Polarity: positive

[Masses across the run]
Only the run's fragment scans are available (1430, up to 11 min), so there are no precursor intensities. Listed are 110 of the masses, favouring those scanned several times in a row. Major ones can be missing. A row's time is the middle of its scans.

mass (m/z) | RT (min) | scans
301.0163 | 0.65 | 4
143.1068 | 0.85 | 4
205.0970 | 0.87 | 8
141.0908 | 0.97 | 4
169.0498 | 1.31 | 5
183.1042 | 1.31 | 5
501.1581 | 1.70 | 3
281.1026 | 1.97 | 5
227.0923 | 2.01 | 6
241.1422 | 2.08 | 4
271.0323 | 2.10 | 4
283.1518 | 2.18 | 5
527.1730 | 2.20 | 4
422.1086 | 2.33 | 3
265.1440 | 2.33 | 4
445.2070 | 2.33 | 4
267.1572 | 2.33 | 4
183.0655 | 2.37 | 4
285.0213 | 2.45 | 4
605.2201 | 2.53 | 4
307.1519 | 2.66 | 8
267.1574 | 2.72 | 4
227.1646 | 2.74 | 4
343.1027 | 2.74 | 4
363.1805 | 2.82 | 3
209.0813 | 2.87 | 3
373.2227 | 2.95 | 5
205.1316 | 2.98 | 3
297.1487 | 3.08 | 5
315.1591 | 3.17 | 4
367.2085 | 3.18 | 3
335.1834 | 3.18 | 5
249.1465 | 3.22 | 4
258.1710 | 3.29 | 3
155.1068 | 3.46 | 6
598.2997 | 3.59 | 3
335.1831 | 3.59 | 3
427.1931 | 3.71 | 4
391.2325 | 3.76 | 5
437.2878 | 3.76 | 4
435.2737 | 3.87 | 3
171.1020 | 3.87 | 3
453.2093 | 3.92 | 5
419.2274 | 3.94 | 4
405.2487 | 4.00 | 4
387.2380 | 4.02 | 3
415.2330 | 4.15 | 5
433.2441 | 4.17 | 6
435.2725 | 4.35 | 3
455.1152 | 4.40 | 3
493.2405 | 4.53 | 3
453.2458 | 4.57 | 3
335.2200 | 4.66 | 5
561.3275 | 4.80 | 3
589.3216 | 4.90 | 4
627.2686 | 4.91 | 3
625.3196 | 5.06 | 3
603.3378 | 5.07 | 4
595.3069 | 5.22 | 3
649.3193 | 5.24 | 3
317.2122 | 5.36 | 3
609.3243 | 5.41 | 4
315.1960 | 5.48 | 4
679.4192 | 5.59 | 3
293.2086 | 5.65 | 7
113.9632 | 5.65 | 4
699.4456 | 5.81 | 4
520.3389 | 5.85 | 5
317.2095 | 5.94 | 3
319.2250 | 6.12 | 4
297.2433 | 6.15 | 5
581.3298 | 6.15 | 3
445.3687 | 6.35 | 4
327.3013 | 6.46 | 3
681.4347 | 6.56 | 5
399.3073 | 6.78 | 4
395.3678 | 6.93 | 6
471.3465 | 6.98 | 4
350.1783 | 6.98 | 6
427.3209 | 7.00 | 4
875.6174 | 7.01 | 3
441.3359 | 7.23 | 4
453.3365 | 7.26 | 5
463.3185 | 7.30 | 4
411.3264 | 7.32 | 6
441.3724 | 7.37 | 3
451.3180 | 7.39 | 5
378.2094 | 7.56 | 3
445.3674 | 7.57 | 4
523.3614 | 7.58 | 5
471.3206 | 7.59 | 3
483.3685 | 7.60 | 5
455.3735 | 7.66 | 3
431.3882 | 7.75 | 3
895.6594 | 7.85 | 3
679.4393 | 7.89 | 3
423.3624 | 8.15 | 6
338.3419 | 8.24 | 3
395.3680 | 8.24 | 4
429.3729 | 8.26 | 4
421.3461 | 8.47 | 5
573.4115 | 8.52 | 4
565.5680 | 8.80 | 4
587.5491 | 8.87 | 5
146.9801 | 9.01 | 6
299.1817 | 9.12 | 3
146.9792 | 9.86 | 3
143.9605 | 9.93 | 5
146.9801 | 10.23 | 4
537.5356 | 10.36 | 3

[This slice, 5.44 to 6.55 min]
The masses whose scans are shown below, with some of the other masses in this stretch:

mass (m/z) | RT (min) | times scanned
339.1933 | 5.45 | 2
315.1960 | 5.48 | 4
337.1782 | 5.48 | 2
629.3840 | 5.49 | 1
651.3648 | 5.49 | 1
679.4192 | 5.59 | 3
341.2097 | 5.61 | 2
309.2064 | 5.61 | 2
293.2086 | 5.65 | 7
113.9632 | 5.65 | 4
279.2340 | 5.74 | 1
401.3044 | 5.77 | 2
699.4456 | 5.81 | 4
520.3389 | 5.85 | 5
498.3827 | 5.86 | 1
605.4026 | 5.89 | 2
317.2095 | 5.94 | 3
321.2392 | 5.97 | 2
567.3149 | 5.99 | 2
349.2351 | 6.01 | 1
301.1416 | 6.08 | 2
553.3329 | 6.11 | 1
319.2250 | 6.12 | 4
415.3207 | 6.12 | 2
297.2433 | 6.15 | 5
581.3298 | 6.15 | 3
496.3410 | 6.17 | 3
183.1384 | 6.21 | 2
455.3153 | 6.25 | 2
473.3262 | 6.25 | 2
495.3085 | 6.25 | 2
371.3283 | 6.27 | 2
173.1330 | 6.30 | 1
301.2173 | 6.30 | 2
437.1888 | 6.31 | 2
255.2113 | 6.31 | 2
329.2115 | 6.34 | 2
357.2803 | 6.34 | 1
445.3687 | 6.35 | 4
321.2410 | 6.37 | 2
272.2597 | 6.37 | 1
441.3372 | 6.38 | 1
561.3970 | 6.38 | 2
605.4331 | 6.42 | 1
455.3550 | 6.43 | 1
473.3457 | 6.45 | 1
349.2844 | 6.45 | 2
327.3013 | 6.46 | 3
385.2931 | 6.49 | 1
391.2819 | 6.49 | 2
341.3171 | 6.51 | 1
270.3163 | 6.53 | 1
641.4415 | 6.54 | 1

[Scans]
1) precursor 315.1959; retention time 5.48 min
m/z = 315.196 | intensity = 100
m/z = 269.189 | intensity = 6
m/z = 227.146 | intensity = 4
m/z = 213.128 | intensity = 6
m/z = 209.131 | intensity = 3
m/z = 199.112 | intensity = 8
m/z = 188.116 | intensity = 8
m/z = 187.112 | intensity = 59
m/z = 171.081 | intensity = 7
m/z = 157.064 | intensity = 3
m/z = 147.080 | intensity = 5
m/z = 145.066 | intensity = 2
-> C20H26O3, seen as [M+H]+. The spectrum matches 1,4a-dimethyl-9-oxo-7-propan-2-yl-3,4,10,10a-tetrahydro-2H-phenanthrene-1-carboxylic acid, CC(C)c1ccc2c(c1)C(=O)CC1C(C)(C(=O)O)CCCC21C (MSI level 2). No standard was run, so an isomer is possible.
Fragment ions:
  315.196 precursor
  269.189 C19H25O+
  213.128 C15H17O+
  199.112 C14H15O+
  187.112 C13H15O+
  171.081 C12H11O+
  157.064 C11H9O+
  147.080 C10H11O+

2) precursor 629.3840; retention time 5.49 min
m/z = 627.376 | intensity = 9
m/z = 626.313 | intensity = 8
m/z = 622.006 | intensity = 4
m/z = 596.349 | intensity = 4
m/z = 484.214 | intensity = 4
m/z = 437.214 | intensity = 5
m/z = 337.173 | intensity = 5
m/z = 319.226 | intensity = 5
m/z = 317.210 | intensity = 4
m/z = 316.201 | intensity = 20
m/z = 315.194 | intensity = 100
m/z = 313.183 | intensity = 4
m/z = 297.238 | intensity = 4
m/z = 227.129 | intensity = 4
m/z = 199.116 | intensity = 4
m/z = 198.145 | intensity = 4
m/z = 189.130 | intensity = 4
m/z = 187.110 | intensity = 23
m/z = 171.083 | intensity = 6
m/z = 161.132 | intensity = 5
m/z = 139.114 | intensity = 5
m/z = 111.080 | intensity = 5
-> Appears at about the same time as scan 1, and together they fit one molecule, C20H26O3, as [M+H]+ there and [2M+H]+ here. So this ion is probably C40H53O6+.
Fragment ions:
  319.226 C20H31O3+
  317.210 C20H29O3+
  315.194 C20H27O3+
  161.132 C12H17+
  111.080 C7H11O+

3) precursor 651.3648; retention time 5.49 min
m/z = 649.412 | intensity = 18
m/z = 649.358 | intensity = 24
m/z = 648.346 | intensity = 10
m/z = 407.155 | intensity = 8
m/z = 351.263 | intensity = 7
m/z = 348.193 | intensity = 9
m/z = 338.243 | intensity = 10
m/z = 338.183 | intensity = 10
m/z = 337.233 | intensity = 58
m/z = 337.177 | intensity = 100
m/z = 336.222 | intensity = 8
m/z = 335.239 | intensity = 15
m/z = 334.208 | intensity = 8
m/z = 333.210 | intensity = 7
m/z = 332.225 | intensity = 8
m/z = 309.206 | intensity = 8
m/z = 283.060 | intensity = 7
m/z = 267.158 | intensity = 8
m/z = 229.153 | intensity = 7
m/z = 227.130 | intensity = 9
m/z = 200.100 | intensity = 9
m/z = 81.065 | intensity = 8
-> Comes out with scan 1, and together they fit one molecule, C20H26O3, as [M+H]+ there and [2M+Na]+ here. From this scan alone: Tentatively CC(C)c1ccc2c(c1)C(=O)CC1C(C)(C(=O)O)CCCC21C (C20H26O3, [2M+Na]+). (p = 0.63). Likely class: Prenol lipids. This ion alone may not settle the call.
Fragment ions:
  337.233 C18H34NaO4+
  337.177 C20H26NaO3+
  309.206 C18H29O4+
  283.060 C16H11O5+
  267.158 C15H23O4+

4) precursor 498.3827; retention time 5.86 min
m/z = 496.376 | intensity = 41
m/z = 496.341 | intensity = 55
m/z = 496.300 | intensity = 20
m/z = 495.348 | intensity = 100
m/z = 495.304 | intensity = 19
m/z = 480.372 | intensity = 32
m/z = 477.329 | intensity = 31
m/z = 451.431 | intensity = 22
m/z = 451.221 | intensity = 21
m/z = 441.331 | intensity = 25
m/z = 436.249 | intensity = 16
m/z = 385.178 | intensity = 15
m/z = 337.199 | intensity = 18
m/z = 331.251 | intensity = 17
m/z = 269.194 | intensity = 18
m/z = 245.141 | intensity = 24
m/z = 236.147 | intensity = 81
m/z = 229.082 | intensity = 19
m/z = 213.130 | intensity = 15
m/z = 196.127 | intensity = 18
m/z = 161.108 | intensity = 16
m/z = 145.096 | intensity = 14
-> Losses from the precursor: H2O to 480.372. Fragments with one fitting formula: 145.096 C6H13N2O2+.

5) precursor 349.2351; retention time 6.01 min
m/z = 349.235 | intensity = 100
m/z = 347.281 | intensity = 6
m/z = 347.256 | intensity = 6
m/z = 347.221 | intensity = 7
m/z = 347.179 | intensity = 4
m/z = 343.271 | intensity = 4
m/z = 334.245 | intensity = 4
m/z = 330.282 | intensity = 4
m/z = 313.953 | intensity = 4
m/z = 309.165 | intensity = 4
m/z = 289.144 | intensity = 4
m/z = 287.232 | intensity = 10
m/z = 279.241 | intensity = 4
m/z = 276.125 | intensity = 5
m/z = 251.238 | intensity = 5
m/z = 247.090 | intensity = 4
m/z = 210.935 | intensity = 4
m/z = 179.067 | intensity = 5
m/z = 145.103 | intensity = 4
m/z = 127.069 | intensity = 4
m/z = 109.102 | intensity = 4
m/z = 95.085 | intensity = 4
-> Best ion formula, uncertain: C19H34NaO4+.

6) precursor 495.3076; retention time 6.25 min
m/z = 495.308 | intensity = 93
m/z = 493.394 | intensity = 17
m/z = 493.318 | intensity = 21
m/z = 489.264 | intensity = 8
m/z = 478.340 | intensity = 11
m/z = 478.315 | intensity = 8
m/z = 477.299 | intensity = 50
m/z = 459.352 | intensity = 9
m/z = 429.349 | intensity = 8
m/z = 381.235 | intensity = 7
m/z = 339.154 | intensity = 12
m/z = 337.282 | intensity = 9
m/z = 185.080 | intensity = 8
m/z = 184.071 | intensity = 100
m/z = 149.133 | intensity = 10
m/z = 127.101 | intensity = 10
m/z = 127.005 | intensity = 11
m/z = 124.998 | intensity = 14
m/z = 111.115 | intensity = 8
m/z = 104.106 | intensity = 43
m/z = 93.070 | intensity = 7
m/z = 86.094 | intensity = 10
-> Fragments with one fitting formula: 149.133 C11H17+, 93.070 C7H9+.

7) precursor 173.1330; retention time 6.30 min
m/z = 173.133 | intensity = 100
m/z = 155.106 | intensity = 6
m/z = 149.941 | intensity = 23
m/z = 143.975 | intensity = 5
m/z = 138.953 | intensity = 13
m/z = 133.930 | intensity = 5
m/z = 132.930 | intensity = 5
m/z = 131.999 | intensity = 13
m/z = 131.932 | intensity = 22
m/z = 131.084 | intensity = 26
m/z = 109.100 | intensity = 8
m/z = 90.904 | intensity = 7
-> Best ion formula, uncertain: C13H17+. A better scan would help confirm this.

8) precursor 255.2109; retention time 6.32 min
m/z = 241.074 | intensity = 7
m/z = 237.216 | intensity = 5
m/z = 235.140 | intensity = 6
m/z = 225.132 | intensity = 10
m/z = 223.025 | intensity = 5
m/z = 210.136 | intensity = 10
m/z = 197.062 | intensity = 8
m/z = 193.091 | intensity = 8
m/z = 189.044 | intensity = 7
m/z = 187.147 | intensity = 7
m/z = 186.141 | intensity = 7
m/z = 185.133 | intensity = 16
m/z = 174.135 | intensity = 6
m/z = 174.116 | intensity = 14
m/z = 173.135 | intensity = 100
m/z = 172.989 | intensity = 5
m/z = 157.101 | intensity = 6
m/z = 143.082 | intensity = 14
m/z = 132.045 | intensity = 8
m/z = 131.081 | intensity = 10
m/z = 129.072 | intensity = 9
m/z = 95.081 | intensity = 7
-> Ion formula C19H27+; adduct and structure open. A better scan would help confirm this. Much of the strong signal is not assigned to this ion.

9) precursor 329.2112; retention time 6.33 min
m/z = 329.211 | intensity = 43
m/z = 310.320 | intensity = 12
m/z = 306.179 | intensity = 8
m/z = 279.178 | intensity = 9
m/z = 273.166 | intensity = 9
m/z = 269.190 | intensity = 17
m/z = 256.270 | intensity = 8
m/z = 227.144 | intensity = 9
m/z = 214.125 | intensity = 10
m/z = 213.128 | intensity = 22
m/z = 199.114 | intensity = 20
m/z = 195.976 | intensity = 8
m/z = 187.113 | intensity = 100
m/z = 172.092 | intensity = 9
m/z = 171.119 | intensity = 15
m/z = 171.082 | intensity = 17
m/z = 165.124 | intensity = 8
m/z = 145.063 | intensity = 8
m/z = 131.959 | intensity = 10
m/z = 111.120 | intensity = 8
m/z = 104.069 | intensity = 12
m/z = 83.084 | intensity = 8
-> Likely formula C21H28O3 ([M+H]+, ion C21H29O3+).

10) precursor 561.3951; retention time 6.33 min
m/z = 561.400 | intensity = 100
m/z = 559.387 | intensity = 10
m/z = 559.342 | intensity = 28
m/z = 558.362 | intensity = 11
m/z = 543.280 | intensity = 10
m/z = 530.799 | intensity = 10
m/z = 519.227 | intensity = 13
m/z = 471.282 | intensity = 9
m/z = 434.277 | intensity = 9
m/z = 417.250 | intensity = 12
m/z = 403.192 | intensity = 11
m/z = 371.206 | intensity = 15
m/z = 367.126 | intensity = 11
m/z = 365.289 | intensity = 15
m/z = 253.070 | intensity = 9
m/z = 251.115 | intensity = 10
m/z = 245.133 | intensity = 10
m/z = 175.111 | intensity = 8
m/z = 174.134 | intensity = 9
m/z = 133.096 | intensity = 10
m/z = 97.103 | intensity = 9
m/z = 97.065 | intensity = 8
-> Fragments with one fitting formula: 174.134 C6H16N5O+, 97.065 C6H9O+.

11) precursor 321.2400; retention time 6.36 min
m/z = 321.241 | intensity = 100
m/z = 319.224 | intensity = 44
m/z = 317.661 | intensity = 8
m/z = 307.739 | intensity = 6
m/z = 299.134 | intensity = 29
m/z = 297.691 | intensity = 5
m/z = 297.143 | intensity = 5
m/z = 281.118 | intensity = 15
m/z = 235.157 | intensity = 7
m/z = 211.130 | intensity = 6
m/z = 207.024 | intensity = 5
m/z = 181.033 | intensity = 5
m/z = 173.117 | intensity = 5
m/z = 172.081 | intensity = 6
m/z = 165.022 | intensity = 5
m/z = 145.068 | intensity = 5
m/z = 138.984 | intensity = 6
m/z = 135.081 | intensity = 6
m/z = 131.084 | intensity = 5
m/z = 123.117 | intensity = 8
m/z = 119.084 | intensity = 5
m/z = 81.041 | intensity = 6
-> Ion formula C18H34NaO3+; adduct and structure open. This ion alone may not settle the call.

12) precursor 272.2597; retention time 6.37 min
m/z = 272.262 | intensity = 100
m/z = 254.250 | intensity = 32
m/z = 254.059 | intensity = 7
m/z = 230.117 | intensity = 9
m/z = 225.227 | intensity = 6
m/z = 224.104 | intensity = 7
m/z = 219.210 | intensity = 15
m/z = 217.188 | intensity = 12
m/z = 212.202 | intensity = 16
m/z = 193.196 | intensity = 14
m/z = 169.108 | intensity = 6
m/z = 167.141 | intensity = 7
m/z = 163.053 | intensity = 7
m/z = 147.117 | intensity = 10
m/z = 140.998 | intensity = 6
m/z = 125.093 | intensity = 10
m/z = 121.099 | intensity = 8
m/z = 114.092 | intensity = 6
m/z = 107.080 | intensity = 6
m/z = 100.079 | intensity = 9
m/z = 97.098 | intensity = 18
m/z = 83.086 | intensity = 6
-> Fragments with one fitting formula: 114.092 C6H12NO+, 83.086 C6H11+.

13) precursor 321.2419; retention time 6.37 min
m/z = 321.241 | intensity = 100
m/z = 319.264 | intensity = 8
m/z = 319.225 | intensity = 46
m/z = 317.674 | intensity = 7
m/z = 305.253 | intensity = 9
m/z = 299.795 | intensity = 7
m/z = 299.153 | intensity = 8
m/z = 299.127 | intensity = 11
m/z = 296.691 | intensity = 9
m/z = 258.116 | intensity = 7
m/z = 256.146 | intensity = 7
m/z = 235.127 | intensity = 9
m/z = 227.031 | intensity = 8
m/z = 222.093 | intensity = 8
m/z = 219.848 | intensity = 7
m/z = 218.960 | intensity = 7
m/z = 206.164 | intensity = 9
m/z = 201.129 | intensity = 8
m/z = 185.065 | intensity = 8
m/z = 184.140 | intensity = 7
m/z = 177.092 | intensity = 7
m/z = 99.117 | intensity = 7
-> Best ion formula, uncertain: C20H33O3+.

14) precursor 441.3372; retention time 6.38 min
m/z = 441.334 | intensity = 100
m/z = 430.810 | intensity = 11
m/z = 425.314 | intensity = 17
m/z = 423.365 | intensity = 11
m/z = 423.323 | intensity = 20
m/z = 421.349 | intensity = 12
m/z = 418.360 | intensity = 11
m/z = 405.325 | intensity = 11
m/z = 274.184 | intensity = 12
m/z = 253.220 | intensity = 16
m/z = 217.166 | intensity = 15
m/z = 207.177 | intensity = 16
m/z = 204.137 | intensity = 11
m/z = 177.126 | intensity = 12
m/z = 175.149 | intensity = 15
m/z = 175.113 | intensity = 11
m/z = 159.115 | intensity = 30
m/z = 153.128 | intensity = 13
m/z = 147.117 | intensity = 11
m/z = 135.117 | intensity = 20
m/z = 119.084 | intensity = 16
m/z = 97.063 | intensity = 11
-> Best ion formula, uncertain: C29H45O3+.

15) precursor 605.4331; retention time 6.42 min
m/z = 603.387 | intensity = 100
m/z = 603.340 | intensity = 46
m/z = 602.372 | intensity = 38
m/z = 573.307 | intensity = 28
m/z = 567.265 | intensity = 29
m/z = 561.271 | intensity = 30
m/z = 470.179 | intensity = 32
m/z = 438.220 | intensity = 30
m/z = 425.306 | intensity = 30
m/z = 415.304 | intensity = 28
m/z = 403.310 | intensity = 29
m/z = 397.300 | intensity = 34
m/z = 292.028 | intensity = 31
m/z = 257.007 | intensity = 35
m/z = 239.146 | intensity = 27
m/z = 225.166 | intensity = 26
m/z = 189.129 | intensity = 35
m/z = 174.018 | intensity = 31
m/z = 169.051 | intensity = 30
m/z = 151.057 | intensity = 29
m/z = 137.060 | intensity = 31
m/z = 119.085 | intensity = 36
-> Fragments with one fitting formula: 169.051 C9H5N4+, 119.085 C9H11+.

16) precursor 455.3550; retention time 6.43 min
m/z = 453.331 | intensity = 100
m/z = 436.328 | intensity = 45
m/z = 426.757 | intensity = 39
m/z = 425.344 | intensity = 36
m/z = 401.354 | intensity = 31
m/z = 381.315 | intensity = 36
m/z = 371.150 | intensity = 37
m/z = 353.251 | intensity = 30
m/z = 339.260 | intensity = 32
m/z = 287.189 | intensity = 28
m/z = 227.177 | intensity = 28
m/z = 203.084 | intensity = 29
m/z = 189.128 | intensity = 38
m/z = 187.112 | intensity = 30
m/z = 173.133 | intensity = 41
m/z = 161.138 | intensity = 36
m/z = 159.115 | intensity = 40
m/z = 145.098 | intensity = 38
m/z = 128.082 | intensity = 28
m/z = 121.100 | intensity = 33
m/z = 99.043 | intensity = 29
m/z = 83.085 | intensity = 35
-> Losses from the precursor: CH2O to 425.344. Fragments with one fitting formula: 173.133 C13H17+, 128.082 C5H10N3O+, 83.085 C6H11+.

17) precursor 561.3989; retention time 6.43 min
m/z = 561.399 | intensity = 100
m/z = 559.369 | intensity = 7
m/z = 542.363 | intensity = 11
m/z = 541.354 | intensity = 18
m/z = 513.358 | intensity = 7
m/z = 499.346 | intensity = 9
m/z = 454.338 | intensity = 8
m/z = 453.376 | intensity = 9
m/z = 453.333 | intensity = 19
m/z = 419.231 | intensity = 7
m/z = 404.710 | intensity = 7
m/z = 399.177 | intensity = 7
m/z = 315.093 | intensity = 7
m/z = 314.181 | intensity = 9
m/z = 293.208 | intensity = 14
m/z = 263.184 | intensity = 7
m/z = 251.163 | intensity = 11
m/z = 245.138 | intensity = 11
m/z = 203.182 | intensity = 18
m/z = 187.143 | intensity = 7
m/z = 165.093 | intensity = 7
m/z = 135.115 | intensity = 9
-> Best ion formula, uncertain: C28H58NaO9+. A better scan would help confirm this.

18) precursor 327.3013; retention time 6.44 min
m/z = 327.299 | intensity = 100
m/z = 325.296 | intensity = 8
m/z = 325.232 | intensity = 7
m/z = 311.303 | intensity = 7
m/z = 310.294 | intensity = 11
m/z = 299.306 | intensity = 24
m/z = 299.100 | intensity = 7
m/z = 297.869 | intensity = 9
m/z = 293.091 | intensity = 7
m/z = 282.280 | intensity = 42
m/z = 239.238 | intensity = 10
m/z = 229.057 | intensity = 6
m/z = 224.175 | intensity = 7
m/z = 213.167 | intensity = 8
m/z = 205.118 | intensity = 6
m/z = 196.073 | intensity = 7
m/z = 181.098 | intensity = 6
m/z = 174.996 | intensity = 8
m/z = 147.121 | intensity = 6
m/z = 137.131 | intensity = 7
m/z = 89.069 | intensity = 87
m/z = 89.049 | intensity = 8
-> Ion formula C19H39N2O2+; adduct and structure open. A better scan would help confirm this.

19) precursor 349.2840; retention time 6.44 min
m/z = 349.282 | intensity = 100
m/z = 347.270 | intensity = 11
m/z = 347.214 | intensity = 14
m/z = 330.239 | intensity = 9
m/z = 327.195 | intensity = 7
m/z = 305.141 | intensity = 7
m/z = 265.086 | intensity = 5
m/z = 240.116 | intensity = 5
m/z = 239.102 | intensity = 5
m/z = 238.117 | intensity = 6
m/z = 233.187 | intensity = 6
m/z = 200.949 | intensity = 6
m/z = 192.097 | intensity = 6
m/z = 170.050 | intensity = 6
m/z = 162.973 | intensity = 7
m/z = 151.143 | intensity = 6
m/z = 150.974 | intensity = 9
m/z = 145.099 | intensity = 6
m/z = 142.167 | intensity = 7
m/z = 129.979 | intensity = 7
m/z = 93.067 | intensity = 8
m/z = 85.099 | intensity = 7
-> Best ion formula, uncertain: C19H38N2NaO2+. This ion alone may not settle the call.

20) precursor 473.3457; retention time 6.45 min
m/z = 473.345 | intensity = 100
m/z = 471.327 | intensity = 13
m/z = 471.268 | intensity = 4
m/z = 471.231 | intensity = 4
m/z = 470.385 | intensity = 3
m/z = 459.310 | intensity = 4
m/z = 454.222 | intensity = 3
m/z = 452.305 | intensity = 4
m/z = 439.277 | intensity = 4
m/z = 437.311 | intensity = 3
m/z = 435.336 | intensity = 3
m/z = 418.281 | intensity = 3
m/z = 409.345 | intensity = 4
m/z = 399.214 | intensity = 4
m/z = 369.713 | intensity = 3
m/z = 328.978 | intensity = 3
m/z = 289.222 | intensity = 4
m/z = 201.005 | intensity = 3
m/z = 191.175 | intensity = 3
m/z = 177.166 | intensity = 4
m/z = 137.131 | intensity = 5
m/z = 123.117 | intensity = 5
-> Best ion formula, uncertain: C24H50NaO7+. A better scan would help confirm this.

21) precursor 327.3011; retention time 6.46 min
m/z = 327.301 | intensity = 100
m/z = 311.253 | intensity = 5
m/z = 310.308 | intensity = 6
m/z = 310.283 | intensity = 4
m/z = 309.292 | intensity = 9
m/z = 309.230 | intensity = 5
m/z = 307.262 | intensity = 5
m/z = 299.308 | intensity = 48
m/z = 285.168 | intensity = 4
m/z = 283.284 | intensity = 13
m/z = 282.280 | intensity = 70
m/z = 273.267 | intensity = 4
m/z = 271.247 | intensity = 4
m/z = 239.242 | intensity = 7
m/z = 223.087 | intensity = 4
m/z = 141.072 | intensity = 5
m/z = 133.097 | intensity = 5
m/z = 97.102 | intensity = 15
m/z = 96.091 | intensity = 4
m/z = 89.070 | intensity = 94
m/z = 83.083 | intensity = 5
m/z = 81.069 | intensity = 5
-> Best ion formula, uncertain: C19H39N2O2+.

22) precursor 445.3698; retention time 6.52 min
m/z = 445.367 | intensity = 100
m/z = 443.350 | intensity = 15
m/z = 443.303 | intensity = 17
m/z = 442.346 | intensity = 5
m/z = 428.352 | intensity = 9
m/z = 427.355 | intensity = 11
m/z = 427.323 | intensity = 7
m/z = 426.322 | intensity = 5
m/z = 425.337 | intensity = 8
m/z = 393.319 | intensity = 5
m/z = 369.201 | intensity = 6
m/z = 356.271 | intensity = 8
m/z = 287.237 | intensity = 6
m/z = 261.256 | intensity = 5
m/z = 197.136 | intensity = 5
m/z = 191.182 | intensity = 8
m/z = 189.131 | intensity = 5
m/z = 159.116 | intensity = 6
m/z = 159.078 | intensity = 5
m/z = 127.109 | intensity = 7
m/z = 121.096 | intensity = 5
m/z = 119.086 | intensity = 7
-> Best ion formula, uncertain: C29H49O3+. A better scan would help confirm this.

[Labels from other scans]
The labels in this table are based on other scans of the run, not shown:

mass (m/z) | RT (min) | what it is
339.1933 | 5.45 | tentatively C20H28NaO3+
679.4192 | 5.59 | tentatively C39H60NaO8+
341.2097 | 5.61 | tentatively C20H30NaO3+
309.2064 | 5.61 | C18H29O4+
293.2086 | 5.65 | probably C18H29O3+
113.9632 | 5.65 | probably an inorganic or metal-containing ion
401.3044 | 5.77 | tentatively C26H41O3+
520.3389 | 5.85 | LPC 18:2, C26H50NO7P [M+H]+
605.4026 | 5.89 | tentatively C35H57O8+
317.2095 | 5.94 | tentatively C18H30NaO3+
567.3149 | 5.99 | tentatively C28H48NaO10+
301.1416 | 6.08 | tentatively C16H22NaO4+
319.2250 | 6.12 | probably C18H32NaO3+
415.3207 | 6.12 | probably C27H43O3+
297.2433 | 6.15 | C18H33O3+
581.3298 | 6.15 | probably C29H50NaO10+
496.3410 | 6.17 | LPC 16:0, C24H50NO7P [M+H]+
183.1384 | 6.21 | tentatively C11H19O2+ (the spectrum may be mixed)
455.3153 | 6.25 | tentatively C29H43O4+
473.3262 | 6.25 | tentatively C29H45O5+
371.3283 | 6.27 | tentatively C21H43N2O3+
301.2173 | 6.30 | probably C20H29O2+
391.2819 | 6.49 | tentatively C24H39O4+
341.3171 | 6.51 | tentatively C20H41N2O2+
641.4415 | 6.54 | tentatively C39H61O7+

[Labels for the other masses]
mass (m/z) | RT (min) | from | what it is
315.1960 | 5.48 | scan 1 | putatively 1,4a-dimethyl-9-oxo-7-propan-2-yl-3,4,10,10a-tetrahydro-2H-phenanthrene-1-carboxylic acid, C20H26O3 [M+H]+
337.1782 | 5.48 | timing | probably [M+Na]+ of the molecule that gives 315.1960 (C20H26O3)
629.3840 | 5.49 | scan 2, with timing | probably [2M+H]+ of the molecule that gives 315.1960 (C20H26O3)
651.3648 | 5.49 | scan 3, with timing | tentatively CC(C)c1ccc2c(c1)C(=O)CC1C(C)(C(=O)O)CCCC21C, C20H26O3 [2M+Na]+, though it may just be [2M+Na]+ of the molecule that gives 315.1960 (C20H26O3)
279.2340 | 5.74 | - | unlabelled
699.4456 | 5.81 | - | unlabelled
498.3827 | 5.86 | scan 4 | unlabelled
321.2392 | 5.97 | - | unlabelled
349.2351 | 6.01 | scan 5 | tentatively C19H34NaO4+
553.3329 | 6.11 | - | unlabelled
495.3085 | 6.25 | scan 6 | unlabelled
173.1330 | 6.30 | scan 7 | tentatively C13H17+
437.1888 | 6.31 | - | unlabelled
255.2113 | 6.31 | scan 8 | probably C19H27+ (the spectrum may be mixed)
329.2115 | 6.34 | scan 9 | probably C21H28O3 [M+H]+
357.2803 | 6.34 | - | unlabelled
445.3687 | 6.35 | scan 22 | tentatively C29H49O3+
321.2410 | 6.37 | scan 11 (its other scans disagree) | probably C18H34NaO3+
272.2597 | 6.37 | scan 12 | unlabelled
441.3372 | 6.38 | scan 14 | tentatively C29H45O3+
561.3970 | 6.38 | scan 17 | tentatively C28H58NaO9+
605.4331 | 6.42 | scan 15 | unlabelled
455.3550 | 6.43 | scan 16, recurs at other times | unlabelled (perhaps background, or a peak's tail)
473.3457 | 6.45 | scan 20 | tentatively C24H50NaO7+
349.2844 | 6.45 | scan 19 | tentatively C19H38N2NaO2+
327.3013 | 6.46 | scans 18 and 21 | probably C19H39N2O2+
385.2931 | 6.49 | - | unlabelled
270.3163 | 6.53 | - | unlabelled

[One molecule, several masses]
- At 5.48 min, 3 masses probably come from one molecule, putatively 1,4a-dimethyl-9-oxo-7-propan-2-yl-3,4,10,10a-tetrahydro-2H-phenanthrene-1-carboxylic acid (C20H26O3): 315.1960 [M+H]+, 337.1782 [M+Na]+ and 629.3840 [2M+H]+.